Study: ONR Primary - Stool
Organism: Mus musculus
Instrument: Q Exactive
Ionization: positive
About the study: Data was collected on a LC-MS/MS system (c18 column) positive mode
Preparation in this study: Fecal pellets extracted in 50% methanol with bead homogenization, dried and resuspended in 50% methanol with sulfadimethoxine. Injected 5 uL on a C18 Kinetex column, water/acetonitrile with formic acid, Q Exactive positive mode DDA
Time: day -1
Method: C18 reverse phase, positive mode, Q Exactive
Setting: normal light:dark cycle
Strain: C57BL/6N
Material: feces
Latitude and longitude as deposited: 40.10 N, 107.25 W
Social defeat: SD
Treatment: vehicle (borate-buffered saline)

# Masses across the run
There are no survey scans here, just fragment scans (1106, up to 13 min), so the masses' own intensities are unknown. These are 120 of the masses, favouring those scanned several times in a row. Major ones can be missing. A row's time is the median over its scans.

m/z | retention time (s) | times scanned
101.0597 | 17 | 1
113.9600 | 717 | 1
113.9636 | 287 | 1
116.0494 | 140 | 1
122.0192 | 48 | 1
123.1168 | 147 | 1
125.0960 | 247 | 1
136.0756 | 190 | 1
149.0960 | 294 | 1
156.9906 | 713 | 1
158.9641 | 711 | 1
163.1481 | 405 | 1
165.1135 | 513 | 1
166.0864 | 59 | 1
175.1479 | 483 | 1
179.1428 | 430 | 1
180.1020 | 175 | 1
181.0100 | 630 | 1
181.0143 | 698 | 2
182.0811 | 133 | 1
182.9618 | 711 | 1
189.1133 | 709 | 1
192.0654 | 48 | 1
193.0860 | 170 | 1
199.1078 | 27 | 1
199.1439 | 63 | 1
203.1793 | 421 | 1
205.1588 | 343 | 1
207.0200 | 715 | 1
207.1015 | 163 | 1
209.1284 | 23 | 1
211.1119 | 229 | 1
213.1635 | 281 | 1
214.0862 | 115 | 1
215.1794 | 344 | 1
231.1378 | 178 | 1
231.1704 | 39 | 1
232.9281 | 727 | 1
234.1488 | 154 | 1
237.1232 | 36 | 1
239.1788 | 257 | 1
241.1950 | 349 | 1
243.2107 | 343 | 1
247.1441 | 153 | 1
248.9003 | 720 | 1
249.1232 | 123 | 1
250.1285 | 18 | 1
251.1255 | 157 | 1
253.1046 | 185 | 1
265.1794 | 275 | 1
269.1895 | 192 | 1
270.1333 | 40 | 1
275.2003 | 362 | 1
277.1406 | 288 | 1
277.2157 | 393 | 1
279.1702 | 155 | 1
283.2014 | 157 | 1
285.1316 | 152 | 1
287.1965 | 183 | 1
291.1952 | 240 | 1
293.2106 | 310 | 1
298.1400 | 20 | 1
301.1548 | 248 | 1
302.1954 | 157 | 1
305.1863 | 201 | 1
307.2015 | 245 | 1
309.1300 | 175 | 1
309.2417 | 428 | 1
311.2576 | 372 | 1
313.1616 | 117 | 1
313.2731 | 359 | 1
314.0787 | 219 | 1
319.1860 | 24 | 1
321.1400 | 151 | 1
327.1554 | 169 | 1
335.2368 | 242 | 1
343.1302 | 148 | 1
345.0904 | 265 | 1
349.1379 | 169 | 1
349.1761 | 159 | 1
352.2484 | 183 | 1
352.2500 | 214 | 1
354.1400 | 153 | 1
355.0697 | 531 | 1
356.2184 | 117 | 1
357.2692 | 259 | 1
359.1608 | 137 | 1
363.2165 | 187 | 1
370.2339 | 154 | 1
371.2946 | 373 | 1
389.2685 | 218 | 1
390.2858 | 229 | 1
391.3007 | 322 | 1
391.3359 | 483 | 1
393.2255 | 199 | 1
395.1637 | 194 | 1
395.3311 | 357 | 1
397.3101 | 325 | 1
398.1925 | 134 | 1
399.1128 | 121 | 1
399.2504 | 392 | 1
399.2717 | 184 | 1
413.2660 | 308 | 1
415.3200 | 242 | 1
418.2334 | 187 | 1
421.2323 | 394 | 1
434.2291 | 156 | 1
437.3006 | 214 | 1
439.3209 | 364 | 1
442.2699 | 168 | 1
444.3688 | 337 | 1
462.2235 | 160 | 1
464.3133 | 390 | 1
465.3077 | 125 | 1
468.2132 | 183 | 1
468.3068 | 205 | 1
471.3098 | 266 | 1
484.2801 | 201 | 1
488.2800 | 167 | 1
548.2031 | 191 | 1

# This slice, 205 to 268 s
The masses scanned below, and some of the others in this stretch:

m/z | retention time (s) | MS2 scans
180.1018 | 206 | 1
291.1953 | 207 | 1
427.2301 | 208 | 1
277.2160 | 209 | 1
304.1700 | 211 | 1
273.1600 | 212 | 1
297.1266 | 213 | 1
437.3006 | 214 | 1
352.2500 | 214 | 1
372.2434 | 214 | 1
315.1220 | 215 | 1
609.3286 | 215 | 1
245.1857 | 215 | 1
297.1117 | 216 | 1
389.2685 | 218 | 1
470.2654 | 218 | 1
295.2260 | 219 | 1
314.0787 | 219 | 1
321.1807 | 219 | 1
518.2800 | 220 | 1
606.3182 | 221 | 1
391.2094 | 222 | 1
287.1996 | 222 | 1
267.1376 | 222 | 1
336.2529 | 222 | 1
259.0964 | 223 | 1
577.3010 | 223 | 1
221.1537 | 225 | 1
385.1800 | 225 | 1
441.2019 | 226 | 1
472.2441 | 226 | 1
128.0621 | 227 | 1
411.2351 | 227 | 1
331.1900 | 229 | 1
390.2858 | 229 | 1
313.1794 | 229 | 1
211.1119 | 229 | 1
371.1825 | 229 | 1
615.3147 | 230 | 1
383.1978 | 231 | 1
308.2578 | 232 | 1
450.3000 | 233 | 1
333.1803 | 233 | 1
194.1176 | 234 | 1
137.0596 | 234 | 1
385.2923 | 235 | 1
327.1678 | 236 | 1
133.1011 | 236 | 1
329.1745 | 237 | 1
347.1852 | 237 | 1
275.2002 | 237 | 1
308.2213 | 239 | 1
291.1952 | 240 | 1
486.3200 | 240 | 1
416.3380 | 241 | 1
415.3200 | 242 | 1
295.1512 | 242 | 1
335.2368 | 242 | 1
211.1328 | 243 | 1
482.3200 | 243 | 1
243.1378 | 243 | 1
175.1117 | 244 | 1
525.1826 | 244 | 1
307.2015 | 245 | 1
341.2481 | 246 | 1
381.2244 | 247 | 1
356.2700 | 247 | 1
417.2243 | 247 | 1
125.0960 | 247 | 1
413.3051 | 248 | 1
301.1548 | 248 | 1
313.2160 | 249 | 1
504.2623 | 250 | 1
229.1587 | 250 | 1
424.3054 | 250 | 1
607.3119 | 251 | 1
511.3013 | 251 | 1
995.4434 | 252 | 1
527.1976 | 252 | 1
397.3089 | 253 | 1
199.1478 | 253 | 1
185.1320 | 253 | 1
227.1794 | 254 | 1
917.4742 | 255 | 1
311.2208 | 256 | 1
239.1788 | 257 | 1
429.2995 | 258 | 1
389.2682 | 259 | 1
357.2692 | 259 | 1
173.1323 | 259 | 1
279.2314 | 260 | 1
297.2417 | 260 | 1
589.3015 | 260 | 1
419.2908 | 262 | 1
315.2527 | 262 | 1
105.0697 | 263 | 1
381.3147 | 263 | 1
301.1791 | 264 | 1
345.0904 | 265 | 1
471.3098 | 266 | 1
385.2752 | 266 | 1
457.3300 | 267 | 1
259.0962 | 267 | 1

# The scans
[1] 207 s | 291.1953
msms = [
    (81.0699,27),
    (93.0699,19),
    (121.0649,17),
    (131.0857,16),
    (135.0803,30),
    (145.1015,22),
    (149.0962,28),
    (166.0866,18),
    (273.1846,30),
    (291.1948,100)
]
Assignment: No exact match. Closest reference: FA 18:3;O2 ([M+H-H2O]+ 293.2111), shifted by -2.0157 (-H2). 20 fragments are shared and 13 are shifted. Ion formula C18H27O3+. Treat the relationship as a lead only.
Peaks: 291.1948 = C18H27O3+ (precursor); 273.1846 = C18H25O2+ (loss of H2O); 149.0962 = C10H13O+ (loss of C8H14O2); 145.1015 = C11H13+ (loss of C7H14O3); 135.0803 = C9H11O+ (loss of C9H16O2); 131.0857 = C10H11+ (loss of C8H16O3); 121.0649 = C8H9O+ (loss of C10H18O2); 93.0699 = C7H9+ (loss of C11H18O3); 81.0699 = C6H9+

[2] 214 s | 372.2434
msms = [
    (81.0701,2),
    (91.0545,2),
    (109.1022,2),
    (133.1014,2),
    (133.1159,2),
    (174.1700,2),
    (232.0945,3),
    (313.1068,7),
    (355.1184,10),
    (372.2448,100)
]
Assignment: Small ions: 133.1014 C10H13+, 91.0545 C7H7+, 81.0701 C6H9+.

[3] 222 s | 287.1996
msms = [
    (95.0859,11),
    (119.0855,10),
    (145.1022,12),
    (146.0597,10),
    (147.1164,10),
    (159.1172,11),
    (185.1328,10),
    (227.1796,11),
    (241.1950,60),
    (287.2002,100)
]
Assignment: Ion formula C19H27O2+; adduct and structure open.
Peaks: 287.2002 = C19H27O2+ (precursor); 241.1950 = C18H25+ (loss of CH2O2); 227.1796 = C17H23+ (loss of C2H4O2); 185.1328 = C14H17+ (loss of C5H10O2); 159.1172 = C12H15+ (loss of C7H12O2); 147.1164 = C11H15+ (loss of C8H12O2); 145.1022 = C11H13+ (loss of C8H14O2); 119.0855 = C9H11+ (loss of C10H16O2); 95.0859 = C7H11+ (loss of C12H16O2)

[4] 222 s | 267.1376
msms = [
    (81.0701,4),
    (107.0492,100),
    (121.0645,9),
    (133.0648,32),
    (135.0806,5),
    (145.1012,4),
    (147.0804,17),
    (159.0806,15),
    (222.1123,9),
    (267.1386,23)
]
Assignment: Ion formula C18H19O2+; adduct and structure open.
Peaks: 267.1386 = C18H19O2+ (precursor); 159.0806 = C11H11O+ (loss of C7H8O); 147.0804 = C10H11O+ (loss of C8H8O); 135.0806 = C9H11O+ (loss of C9H8O); 133.0648 = C9H9O+ (loss of C9H10O); 121.0645 = C8H9O+ (loss of C10H10O); 107.0492 = C7H7O+ (loss of C11H12O)

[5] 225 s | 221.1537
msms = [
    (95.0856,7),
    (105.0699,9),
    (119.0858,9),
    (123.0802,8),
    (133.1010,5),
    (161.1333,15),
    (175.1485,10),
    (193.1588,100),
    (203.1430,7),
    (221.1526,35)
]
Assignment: Ion formula C14H21O2+; adduct and structure open.
Peaks: 221.1526 = C14H21O2+ (precursor); 203.1430 = C14H19O+ (loss of H2O); 193.1588 = C13H21O+ (loss of CO); 175.1485 = C13H19+ (loss of CH2O2); 161.1333 = C12H17+ (loss of C2H4O2); 133.1010 = C10H13+ (loss of C4H8O2); 123.0802 = C8H11O+ (loss of C6H10O); 119.0858 = C9H11+ (loss of C5H10O2); 105.0699 = C8H9+ (loss of C6H12O2); 95.0856 = C7H11+ (loss of C7H10O2)

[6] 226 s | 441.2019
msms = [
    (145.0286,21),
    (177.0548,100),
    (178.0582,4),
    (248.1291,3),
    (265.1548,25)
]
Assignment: Neutral formula C24H28N2O6 ([M+H]+); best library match Diferuloyl putrescine, SMILES COc1cc(C=CC(=O)NCCCCNC(=O)C=Cc2ccc(O)c(OC)c2)ccc1O. (Benzenoids > Phenols).
Peaks: 265.1548 = C14H21N2O3+ (loss of C10H8O3); 248.1291 = C14H18NO3+ (loss of C10H11NO3); 177.0548 = C10H9O3+ feruloyl acylium; 145.0286 = C9H5O2+

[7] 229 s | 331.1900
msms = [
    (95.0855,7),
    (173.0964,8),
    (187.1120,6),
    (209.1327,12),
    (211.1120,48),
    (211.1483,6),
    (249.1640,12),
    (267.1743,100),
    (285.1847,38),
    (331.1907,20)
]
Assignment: Tentatively 15-Hydroxy-7-oxodehydroabietic acid, CC(C)(O)c1ccc2c(c1)C(=O)CC1C(C)(C(=O)O)CCCC21C or a related isomer (C20H26O4, [M+H]+). Class: Prenol lipids.
Structure candidates for C20H26O4 [M+H]+, most likely first: 15-Hydroxy-7-oxodehydroabietic acid, CC(C)(O)c1ccc2c(c1)C(=O)CC1C(C)(C(=O)O)CCCC21C: 25%; C=C(CO)c1ccc2c(c1)C(O)CC1C(C)(C(=O)O)CCCC21C: 12%; not listed: 63%
Peaks: 331.1907 = C20H27O4+ (precursor); 285.1847 = C19H25O2+ (loss of CH2O2); 267.1743 = C19H23O+ (loss of CH2O2 + H2O); 249.1640 = C19H21+; 211.1483 = C16H19+ (loss of C4H8O4); 211.1120 = C15H15O+ (loss of C5H12O3); 209.1327 = C16H17+ (loss of C4H10O4); 187.1120 = C13H15O+ (loss of C7H12O3); 173.0964 = C12H13O+ (loss of C8H14O3); 95.0855 = C7H11+

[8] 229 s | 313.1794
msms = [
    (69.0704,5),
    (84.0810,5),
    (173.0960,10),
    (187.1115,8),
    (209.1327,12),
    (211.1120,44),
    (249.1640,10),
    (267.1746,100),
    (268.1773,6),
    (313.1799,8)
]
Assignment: Comes out with scan 7, and the two masses fit one molecule, C20H26O4, as [M+H]+ there and [M+H-H2O]+ here. The ion is then C20H25O3+.
Peaks: 313.1799 = C20H25O3+ (precursor); 267.1746 = C19H23O+ (loss of CH2O2); 249.1640 = C19H21+ (loss of CH2O2 + H2O); 211.1120 = C15H15O+ (loss of C5H10O2); 209.1327 = C16H17+ (loss of C4H8O3); 187.1115 = C13H15O+ (loss of C7H10O2); 173.0960 = C12H13O+ (loss of C8H12O2); 69.0704 = C5H9+

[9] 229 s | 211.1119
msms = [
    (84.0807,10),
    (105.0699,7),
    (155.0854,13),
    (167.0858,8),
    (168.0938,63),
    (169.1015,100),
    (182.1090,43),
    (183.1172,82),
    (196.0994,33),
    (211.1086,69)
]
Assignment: The ion is best explained as C15H15O+.
Peaks: 183.1172 = C14H15+ (loss of CO); 182.1090 = C14H14+•; 169.1015 = C13H13+ (loss of C2H2O); 168.0938 = C13H12+•; 167.0858 = C13H11+ (loss of C2H4O); 155.0854 = C12H11+ (loss of C3H4O); 105.0699 = C8H9+ (loss of C7H6O)

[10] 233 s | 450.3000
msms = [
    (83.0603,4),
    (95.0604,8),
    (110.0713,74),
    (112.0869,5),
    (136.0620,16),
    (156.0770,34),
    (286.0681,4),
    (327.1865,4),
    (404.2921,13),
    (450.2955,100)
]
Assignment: Small ions: 156.0770 C6H10N3O2+, 136.0620 C5H6N5+, 112.0869 C5H10N3+, 110.0713 C5H8N3+, 95.0604 C5H7N2+, 83.0603 C4H7N2+.

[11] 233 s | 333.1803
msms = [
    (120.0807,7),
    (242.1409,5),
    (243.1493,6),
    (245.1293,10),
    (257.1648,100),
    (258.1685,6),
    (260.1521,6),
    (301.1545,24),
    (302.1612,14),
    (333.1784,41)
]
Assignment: Likely formula C18H24N2O4 ([M+H]+, ion C18H25N2O4+).
Peaks: 333.1784 = C18H25N2O4+ (precursor); 301.1545 = C17H21N2O3+ (loss of CH4O); 257.1648 = C16H21N2O+ (loss of C2H4O3); 245.1293 = C14H17N2O2+ (loss of C4H8O2); 243.1493 = C15H19N2O+ (loss of C3H6O3); 120.0807 = C8H10N+

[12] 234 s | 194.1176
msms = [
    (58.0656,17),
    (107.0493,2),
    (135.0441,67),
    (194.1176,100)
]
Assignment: Tentatively (4-carboxyphenyl)methyl-trimethylazanium, C[N+](C)(C)Cc1ccc(C(=O)O)cc1 (C11H16NO2, [M]+).
Structure candidates for C11H16NO2 [M]+, most likely first: (4-carboxyphenyl)methyl-trimethylazanium, C[N+](C)(C)Cc1ccc(C(=O)O)cc1: 58%; (3-carboxyphenyl)methyl-trimethylazanium, C[N+](C)(C)Cc1cccc(C(=O)O)c1: 6%; not listed: 36%
Peaks: 194.1176 = C11H16NO2+ (precursor); 135.0441 = C8H7O2+ (loss of C3H9N); 58.0656 = C3H8N+ (loss of C8H8O2)

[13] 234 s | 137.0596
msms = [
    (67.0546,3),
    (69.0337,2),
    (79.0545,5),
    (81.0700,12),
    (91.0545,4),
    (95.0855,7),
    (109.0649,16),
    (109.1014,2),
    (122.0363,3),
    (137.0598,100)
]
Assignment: Ion formula C8H9O2+; adduct and structure open.
Peaks: 137.0598 = C8H9O2+ (precursor); 122.0363 = C7H6O2+•; 109.0649 = C7H9O+ (loss of CO); 91.0545 = C7H7+ (loss of CH2O2); 81.0700 = C6H9+ (loss of C2O2); 79.0545 = C6H7+ (loss of C2H2O2); 69.0337 = C4H5O+ (loss of C4H4O); 67.0546 = C5H7+ (loss of C3H2O2)

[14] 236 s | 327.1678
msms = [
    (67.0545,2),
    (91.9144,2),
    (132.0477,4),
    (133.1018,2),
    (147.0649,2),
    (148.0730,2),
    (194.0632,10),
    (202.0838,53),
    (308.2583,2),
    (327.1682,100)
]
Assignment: Likely formula C17H24N2O3 ([M+Na]+, ion C17H24N2NaO3+). This scan alone may not settle the call.
Peaks: 327.1682 = C17H24N2NaO3+ (precursor); 202.0838 = C10H13NNaO2+ (loss of C7H11NO); 148.0730 = C7H11NNaO+ (loss of C10H13NO2); 133.1018 = C10H13+ (loss of C7H11N2NaO3)

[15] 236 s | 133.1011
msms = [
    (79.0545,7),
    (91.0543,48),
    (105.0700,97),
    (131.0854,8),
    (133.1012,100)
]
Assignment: Ion formula C10H13+; adduct and structure open.
Peaks: 133.1012 = C10H13+ (precursor); 105.0700 = C8H9+ (loss of C2H4); 91.0543 = C7H7+ (loss of C3H6); 79.0545 = C6H7+ (loss of C4H6)

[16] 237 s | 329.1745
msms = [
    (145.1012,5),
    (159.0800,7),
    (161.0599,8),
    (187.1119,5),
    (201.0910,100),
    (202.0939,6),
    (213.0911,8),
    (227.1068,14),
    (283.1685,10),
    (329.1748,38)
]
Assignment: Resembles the [M+H]+ spectrum of 1,4a-dimethyl-9-oxo-7-propan-2-yl-3,4,10,10a-tetrahydro-2H-phenanthrene-1-carboxylic acid (CC(C)c1ccc2c(c1)C(=O)CC1C(C)(C(=O)O)CCCC21C, m/z 315.1955); the precursor differs by +O -H2. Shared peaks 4, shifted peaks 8. That gives C20H24O4 ([M+H]+). Likely change: CH2 oxidized to a carbonyl. Treat the relationship as a lead only.
Peaks: 329.1748 = C20H25O4+ (precursor); 283.1685 = C19H23O2+ (loss of CH2O2); 227.1068 = C15H15O2+ (loss of C5H10O2); 213.0911 = C14H13O2+ (loss of C6H12O2); 201.0910 = C13H13O2+ (loss of C7H12O2); 187.1119 = C13H15O+ (loss of C7H10O3); 161.0599 = C10H9O2+ (loss of C10H16O2)

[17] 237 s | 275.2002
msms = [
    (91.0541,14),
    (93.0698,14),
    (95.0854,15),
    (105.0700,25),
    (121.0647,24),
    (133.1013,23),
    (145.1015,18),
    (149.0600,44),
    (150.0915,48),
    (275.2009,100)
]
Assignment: Ion formula C18H27O2+; adduct and structure open.
Peaks: 275.2009 = C18H27O2+ (precursor); 149.0600 = C9H9O2+ (loss of C9H18); 145.1015 = C11H13+ (loss of C7H14O2); 133.1013 = C10H13+ (loss of C8H14O2); 121.0647 = C8H9O+ (loss of C10H18O); 105.0700 = C8H9+ (loss of C10H18O2); 95.0854 = C7H11+ (loss of C11H16O2); 93.0698 = C7H9+ (loss of C11H18O2); 91.0541 = C7H7+ (loss of C11H20O2)

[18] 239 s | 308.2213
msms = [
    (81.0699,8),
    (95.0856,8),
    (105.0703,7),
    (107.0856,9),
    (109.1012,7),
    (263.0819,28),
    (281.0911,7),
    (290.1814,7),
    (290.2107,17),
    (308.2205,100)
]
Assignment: Ion formula probably C18H30NO3+.

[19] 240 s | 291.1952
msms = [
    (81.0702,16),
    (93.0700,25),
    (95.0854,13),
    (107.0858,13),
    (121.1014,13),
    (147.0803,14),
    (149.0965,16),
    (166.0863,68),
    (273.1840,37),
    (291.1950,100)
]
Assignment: Ion formula C18H27O3+; adduct and structure open.
Peaks: 291.1950 = C18H27O3+ (precursor); 273.1840 = C18H25O2+ (loss of H2O); 149.0965 = C10H13O+ (loss of C8H14O2); 147.0803 = C10H11O+ (loss of C8H16O2); 121.1014 = C9H13+ (loss of C9H14O3); 107.0858 = C8H11+ (loss of C10H16O3); 95.0854 = C7H11+ (loss of C11H16O3); 93.0700 = C7H9+ (loss of C11H18O3); 81.0702 = C6H9+

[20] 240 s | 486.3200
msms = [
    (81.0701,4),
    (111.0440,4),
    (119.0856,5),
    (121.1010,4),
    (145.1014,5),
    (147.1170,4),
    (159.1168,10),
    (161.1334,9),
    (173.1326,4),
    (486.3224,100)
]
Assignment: Ion formula probably C29H44NO5+.
Peaks: 486.3224 = C29H44NO5+ (precursor); 173.1326 = C13H17+; 161.1334 = C12H17+; 159.1168 = C12H15+; 147.1170 = C11H15+; 145.1014 = C11H13+; 121.1010 = C9H13+; 119.0856 = C9H11+; 111.0440 = C6H7O2+; 81.0701 = C6H9+

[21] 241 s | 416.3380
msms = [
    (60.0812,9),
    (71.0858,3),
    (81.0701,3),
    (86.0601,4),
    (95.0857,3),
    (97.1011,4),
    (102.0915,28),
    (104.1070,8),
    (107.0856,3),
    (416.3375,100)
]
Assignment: Ion formula probably C23H46NO5+.
Peaks: 416.3375 = C23H46NO5+ (precursor); 107.0856 = C8H11+; 104.1070 = C5H14NO+; 102.0915 = C5H12NO+; 97.1011 = C7H13+; 95.0857 = C7H11+; 86.0601 = C4H8NO+; 81.0701 = C6H9+; 71.0858 = C5H11+; 60.0812 = C3H10N+

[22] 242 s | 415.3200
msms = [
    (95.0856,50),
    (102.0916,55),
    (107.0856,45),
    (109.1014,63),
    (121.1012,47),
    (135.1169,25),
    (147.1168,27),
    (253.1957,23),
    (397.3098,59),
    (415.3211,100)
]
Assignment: Mass differences fit H2O to 397.3098. Small ions: 147.1168 C11H15+, 135.1169 C10H15+, 121.1012 C9H13+, 109.1014 C8H13+, 107.0856 C8H11+, 102.0916 C5H12NO+, 95.0856 C7H11+.

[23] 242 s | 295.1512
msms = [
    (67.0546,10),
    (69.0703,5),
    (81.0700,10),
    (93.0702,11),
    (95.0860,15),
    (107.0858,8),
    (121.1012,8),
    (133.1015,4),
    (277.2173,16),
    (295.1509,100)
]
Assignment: Ion formula probably C14H24NaO5+.
Peaks: 295.1509 = C14H24NaO5+ (precursor); 133.1015 = C10H13+; 121.1012 = C9H13+ (loss of C5H11NaO5); 107.0858 = C8H11+ (loss of C6H13NaO5); 95.0860 = C7H11+; 93.0702 = C7H9+; 81.0700 = C6H9+; 69.0703 = C5H9+; 67.0546 = C5H7+

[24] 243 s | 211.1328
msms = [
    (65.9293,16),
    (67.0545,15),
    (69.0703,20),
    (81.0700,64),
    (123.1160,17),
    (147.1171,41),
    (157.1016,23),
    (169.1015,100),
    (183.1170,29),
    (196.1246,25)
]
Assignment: Ion formula probably C12H19O3+.
Structure candidates for C12H18O3 [M+H]+, most likely first: 3-(1-hydroxy-2,2,6-trimethylcyclohexyl)prop-2-ynoic acid, CC1CCCC(C)(C)C1(O)C#CC(=O)O: 11%; not listed: 89%
Peaks: 157.1016 = C12H13+ (loss of 3 H2O); 147.1171 = C11H15+ (loss of CH2O2 + H2O); 123.1160 = C9H15+ (loss of C3H4O3); 81.0700 = C6H9+ (loss of C6H10O3); 69.0703 = C5H9+ (loss of C7H10O3); 67.0545 = C5H7+ (loss of C7H12O3)

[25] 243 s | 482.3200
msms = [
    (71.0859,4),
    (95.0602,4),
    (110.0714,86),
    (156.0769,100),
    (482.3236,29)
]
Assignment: Ion formula probably C25H44N3O6+. This scan alone may not settle the call.
Peaks: 482.3236 = C25H44N3O6+ (precursor); 156.0769 = C6H10N3O2+; 110.0714 = C5H8N3+

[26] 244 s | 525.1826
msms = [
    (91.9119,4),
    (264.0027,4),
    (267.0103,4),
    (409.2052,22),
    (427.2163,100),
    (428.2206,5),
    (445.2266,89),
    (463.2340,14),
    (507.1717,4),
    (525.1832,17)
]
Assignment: Mass differences fit SO3 to 445.2266. Candidate ion formulas, none certain: C31H29N2O4S+ 0.10.

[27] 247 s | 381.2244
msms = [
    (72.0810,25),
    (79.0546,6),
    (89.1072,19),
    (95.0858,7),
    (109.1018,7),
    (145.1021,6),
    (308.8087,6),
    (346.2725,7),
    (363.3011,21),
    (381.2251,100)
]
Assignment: Small ions: 109.1018 C8H13+, 95.0858 C7H11+, 89.1072 C4H13N2+, 79.0546 C6H7+, 72.0810 C4H10N+.

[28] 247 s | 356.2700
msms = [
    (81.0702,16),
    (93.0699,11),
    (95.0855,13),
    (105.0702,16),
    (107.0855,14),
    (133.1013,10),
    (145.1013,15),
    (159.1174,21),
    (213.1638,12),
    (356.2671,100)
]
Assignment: Small ions: 159.1174 C12H15+, 145.1013 C11H13+, 133.1013 C10H13+, 107.0855 C8H11+, 105.0702 C8H9+, 95.0855 C7H11+, 93.0699 C7H9+, 81.0702 C6H9+. Candidate ion formulas, none certain: C22H34N3O+ 0.24.

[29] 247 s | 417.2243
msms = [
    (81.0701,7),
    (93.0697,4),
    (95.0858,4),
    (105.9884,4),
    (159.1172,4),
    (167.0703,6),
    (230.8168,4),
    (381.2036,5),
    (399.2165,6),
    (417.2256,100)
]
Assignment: Ion formula probably C22H34NaO6+.
Peaks: 417.2256 = C22H34NaO6+ (precursor); 167.0703 = C9H11O3+; 159.1172 = C12H15+; 95.0858 = C7H11+; 93.0697 = C7H9+; 81.0701 = C6H9+

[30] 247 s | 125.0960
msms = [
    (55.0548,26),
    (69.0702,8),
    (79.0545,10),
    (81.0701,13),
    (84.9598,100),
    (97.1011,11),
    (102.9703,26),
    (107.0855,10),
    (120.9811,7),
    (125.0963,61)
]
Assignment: Likely formula C8H12O ([M+H]+, ion C8H13O+).

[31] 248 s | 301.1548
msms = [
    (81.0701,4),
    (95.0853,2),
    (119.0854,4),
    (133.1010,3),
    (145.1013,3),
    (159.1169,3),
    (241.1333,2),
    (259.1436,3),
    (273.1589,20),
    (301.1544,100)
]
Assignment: Ion formula probably C17H21N2O3+.
Peaks: 301.1544 = C17H21N2O3+ (precursor); 273.1589 = C16H21N2O2+ (loss of CO); 259.1436 = C15H19N2O2+ (loss of C2H2O); 241.1333 = C15H17N2O+ (loss of C2H4O2); 159.1169 = C12H15+ (loss of C5H6N2O3); 145.1013 = C11H13+ (loss of C6H8N2O3); 133.1010 = C10H13+ (loss of C7H8N2O3); 119.0854 = C9H11+ (loss of C8H10N2O3); 95.0853 = C7H11+; 81.0701 = C6H9+

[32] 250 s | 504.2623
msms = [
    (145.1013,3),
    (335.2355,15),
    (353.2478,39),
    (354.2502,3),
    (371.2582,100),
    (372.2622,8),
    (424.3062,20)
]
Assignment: Likely formula C24H38O8S ([M+NH4]+, ion C24H42NO8S+).

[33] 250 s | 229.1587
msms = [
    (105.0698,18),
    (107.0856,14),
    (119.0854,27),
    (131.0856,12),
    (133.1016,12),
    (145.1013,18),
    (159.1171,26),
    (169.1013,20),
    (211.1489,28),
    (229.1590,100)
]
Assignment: Mass differences fit H2O to 211.1489. Small ions: 169.1013 C13H13+, 159.1171 C12H15+, 145.1013 C11H13+, 133.1016 C10H13+, 131.0856 C10H11+, 119.0854 C9H11+, 107.0856 C8H11+, 105.0698 C8H9+.

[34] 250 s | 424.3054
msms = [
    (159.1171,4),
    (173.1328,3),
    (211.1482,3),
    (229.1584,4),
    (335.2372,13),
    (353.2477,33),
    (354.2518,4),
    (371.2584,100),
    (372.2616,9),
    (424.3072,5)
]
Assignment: Likely 3-Dehydrocholic acid, CC(CCC(=O)O)C1CCC2C3C(O)CC4CC(=O)CCC4(C)C3CC(O)C12C or a close isomer (C24H38O5, [M+NH4]+). Class: Steroids and steroid derivatives.
Structure candidates for C24H38O5 [M+NH4]+, most likely first: 3-Dehydrocholic acid, CC(CCC(=O)O)C1CCC2C3C(O)CC4CC(=O)CCC4(C)C3CC(O)C12C: 39%; not listed: 61%
Peaks: 424.3072 = C24H42NO5+ (precursor); 371.2584 = C24H35O3+ (loss of 2 H2O + NH3); 353.2477 = C24H33O2+; 335.2372 = C24H31O+; 229.1584 = C16H21O+; 159.1171 = C12H15+

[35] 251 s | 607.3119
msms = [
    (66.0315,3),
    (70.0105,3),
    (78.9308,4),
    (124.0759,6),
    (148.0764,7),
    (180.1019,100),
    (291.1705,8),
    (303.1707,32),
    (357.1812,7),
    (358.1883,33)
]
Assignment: Ion formula probably C33H43N4O7+. This scan alone may not settle the call.
Peaks: 358.1883 = C20H26N2O4+•; 357.1812 = C20H25N2O4+; 303.1707 = C17H23N2O3+; 291.1705 = C16H23N2O3+; 180.1019 = C10H14NO2+; 148.0764 = C9H10NO+; 124.0759 = C7H10NO+

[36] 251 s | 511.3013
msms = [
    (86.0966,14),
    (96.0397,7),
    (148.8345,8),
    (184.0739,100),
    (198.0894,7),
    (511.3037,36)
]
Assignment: Small ions: 86.0966 C5H12N+. Candidate ion formulas, none certain: C26H43N2O8+ 0.25.

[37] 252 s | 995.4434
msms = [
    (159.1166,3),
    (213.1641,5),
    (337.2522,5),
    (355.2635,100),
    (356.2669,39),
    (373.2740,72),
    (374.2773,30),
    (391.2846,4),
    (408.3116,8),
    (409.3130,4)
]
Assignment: Ion formula probably C48H76NaO16S2+. Another ion of the same compound would help confirm this.
Peaks: 373.2740 = C24H37O3+; 337.2522 = C24H33O+; 213.1641 = C16H21+

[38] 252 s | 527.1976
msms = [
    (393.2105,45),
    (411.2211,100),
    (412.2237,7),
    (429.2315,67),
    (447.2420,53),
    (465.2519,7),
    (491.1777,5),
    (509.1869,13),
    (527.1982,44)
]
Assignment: Mass differences fit H2O to 509.1869, SO3 to 447.2420. Candidate ion formulas, none certain: C25H36ClN2O6S+ 0.13.

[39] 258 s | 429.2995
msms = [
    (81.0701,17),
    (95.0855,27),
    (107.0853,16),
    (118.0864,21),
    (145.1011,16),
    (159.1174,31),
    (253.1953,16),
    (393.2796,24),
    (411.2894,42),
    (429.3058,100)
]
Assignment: Mass differences fit H2O to 411.2894, 2 H2O to 393.2796. Small ions: 159.1174 C12H15+, 145.1011 C11H13+, 118.0864 C5H12NO2+, 107.0853 C8H11+, 95.0855 C7H11+, 81.0701 C6H9+.

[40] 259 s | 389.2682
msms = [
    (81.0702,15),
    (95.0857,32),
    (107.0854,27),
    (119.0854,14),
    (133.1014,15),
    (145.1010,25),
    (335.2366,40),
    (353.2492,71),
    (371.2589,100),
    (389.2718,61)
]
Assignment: Mass differences fit H2O to 371.2589, 3 H2O to 335.2366. Small ions: 145.1010 C11H13+, 133.1014 C10H13+, 119.0854 C9H11+, 107.0854 C8H11+, 95.0857 C7H11+, 81.0702 C6H9+.

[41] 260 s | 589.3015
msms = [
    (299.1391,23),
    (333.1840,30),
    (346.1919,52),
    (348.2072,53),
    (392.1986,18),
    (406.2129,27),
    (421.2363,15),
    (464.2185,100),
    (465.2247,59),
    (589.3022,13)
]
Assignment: Likely formula C33H40N4O6 ([M+H]+, ion C33H41N4O6+). Class: Tetrapyrroles and derivatives.
Structure candidates for C33H40N4O6 [M+H]+, most likely first: CC=C1C(=CC2=NC(=Cc3[nH]c(CC4NC(=O)C(CC)=C4C)c(C)c3CCC(=O)O)C(CCC(=O)O)=C2C)NC(=O)C1C (in silico): 10%; not listed: 90%
Peaks: 589.3022 = C33H41N4O6+ (precursor); 465.2247 = C26H31N3O5+•; 464.2185 = C26H30N3O5+ (loss of C7H11NO); 406.2129 = C24H28N3O3+ (loss of C9H13NO3); 348.2072 = C22H26N3O+; 346.1919 = C22H24N3O+; 333.1840 = C23H25O2+; 299.1391 = C17H19N2O3+

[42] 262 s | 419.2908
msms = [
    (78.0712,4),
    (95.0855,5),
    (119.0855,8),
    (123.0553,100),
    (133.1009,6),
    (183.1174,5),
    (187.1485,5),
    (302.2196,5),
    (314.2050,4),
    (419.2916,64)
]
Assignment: Ion formula probably C24H39N2O4+. This scan alone may not settle the call.
Peaks: 419.2916 = C24H39N2O4+ (precursor); 187.1485 = C14H19+; 183.1174 = C14H15+; 133.1009 = C10H13+; 123.0553 = C6H7N2O+; 119.0855 = C9H11+; 95.0855 = C7H11+

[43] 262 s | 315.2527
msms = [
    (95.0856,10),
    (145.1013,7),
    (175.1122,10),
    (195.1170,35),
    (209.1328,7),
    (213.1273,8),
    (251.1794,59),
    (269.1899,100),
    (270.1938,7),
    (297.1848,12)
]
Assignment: Ion formula C18H35O4+; adduct and structure open. Another ion of the same compound would help confirm this. Some main peaks are unassigned, so the spectrum may be mixed.

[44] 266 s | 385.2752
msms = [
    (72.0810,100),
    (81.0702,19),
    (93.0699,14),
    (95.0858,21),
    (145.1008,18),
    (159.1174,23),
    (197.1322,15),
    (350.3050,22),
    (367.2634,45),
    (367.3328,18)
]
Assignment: Small ions: 159.1174 C12H15+, 145.1008 C11H13+, 95.0858 C7H11+, 93.0699 C7H9+, 81.0702 C6H9+, 72.0810 C4H10N+.

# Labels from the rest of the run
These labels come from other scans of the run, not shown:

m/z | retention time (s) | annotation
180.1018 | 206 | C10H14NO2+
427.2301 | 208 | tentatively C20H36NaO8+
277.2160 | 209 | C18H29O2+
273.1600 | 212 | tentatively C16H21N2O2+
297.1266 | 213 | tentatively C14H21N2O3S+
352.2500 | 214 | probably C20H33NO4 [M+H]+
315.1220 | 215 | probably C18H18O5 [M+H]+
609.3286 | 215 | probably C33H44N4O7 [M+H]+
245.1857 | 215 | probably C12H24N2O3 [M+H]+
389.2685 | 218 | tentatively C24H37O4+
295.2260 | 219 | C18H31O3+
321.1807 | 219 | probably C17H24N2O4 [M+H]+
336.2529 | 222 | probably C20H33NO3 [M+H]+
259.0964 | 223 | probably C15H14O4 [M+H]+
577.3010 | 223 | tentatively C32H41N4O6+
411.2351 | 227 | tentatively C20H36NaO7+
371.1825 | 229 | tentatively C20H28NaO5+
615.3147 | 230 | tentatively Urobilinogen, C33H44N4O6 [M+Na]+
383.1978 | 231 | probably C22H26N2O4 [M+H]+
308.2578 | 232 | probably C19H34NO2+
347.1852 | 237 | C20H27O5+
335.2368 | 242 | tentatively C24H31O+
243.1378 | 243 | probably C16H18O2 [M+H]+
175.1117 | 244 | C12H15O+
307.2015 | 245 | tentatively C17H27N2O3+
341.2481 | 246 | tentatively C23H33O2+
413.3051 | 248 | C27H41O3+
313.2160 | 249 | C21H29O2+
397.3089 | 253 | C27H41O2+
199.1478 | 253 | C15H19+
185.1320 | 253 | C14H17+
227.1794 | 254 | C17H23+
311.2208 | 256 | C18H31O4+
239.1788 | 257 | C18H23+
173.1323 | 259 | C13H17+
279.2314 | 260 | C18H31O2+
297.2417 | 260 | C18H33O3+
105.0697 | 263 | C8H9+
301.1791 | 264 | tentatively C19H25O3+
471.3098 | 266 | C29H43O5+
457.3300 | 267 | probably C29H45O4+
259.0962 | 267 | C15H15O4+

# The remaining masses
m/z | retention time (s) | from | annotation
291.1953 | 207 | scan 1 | C18H27O3+
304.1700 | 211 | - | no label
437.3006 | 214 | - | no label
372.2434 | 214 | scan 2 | no label
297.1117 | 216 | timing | probably [M+H-H2O]+ of the molecule that gives 315.1220 (C18H18O5)
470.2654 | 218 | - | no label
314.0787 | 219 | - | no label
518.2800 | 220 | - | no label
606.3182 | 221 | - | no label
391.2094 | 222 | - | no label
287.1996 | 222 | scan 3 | C19H27O2+
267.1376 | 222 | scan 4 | C18H19O2+
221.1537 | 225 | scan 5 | C14H21O2+
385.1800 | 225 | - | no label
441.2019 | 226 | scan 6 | putatively Diferuloyl putrescine, C24H28N2O6 [M+H]+
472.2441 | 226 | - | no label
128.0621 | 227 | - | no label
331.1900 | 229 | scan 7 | tentatively 15-Hydroxy-7-oxodehydroabietic acid or an isomer, C20H26O4 [M+H]+
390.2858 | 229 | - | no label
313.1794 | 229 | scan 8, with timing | probably [M+H-H2O]+ of the molecule that gives 331.1900 (tentatively 15-Hydroxy-7-oxodehydroabietic acid or an isomer)
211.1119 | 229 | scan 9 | C15H15O+
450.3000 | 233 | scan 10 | no label
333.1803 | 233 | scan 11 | probably C18H24N2O4 [M+H]+
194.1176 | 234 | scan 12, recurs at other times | tentatively (4-carboxyphenyl)methyl-trimethylazanium, C11H16NO2 [M]+, usually a lab contaminant (perhaps background, or a peak's tail)
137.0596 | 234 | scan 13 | C8H9O2+
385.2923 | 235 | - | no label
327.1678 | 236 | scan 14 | probably C17H24N2O3 [M+Na]+
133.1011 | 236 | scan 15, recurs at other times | C10H13+ (perhaps background, or a peak's tail)
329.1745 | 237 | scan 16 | probably C20H24O4 [M+H]+
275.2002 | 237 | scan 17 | C18H27O2+
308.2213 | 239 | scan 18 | tentatively C18H30NO3+
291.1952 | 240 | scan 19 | C18H27O3+
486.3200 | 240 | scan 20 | tentatively C29H44NO5+
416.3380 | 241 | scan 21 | tentatively C23H46NO5+
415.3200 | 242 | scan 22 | no label
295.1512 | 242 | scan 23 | tentatively C14H24NaO5+
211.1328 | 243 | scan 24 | tentatively C12H19O3+
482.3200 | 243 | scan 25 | tentatively C25H44N3O6+
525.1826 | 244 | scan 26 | no label
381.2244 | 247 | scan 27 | no label
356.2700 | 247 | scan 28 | no label
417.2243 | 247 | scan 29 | tentatively C22H34NaO6+
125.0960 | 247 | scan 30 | probably C8H12O [M+H]+
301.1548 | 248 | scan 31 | tentatively C17H21N2O3+
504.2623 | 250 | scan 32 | probably C24H38O8S [M+NH4]+
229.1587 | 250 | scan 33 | no label
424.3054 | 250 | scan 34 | likely 3-Dehydrocholic acid or an isomer, C24H38O5 [M+NH4]+
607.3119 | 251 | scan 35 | tentatively C33H43N4O7+
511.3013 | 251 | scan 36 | no label
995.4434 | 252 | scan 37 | tentatively C48H76NaO16S2+
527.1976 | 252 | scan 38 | no label
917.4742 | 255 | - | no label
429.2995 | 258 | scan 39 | no label
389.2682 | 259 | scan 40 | no label
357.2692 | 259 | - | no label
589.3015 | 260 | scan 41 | probably C33H40N4O6 [M+H]+
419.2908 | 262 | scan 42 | tentatively C24H39N2O4+
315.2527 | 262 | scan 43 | probably C18H35O4+ (the spectrum may be mixed)
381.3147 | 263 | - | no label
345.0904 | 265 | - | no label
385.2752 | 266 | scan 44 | no label

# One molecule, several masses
- At 215 s, 2 masses probably come from one molecule, C18H18O5: 315.1220 [M+H]+ and 297.1117 [M+H-H2O]+.
- At 229 s, 2 masses probably come from one molecule, tentatively 15-Hydroxy-7-oxodehydroabietic acid or an isomer (C20H26O4): 331.1900 [M+H]+ and 313.1794 [M+H-H2O]+.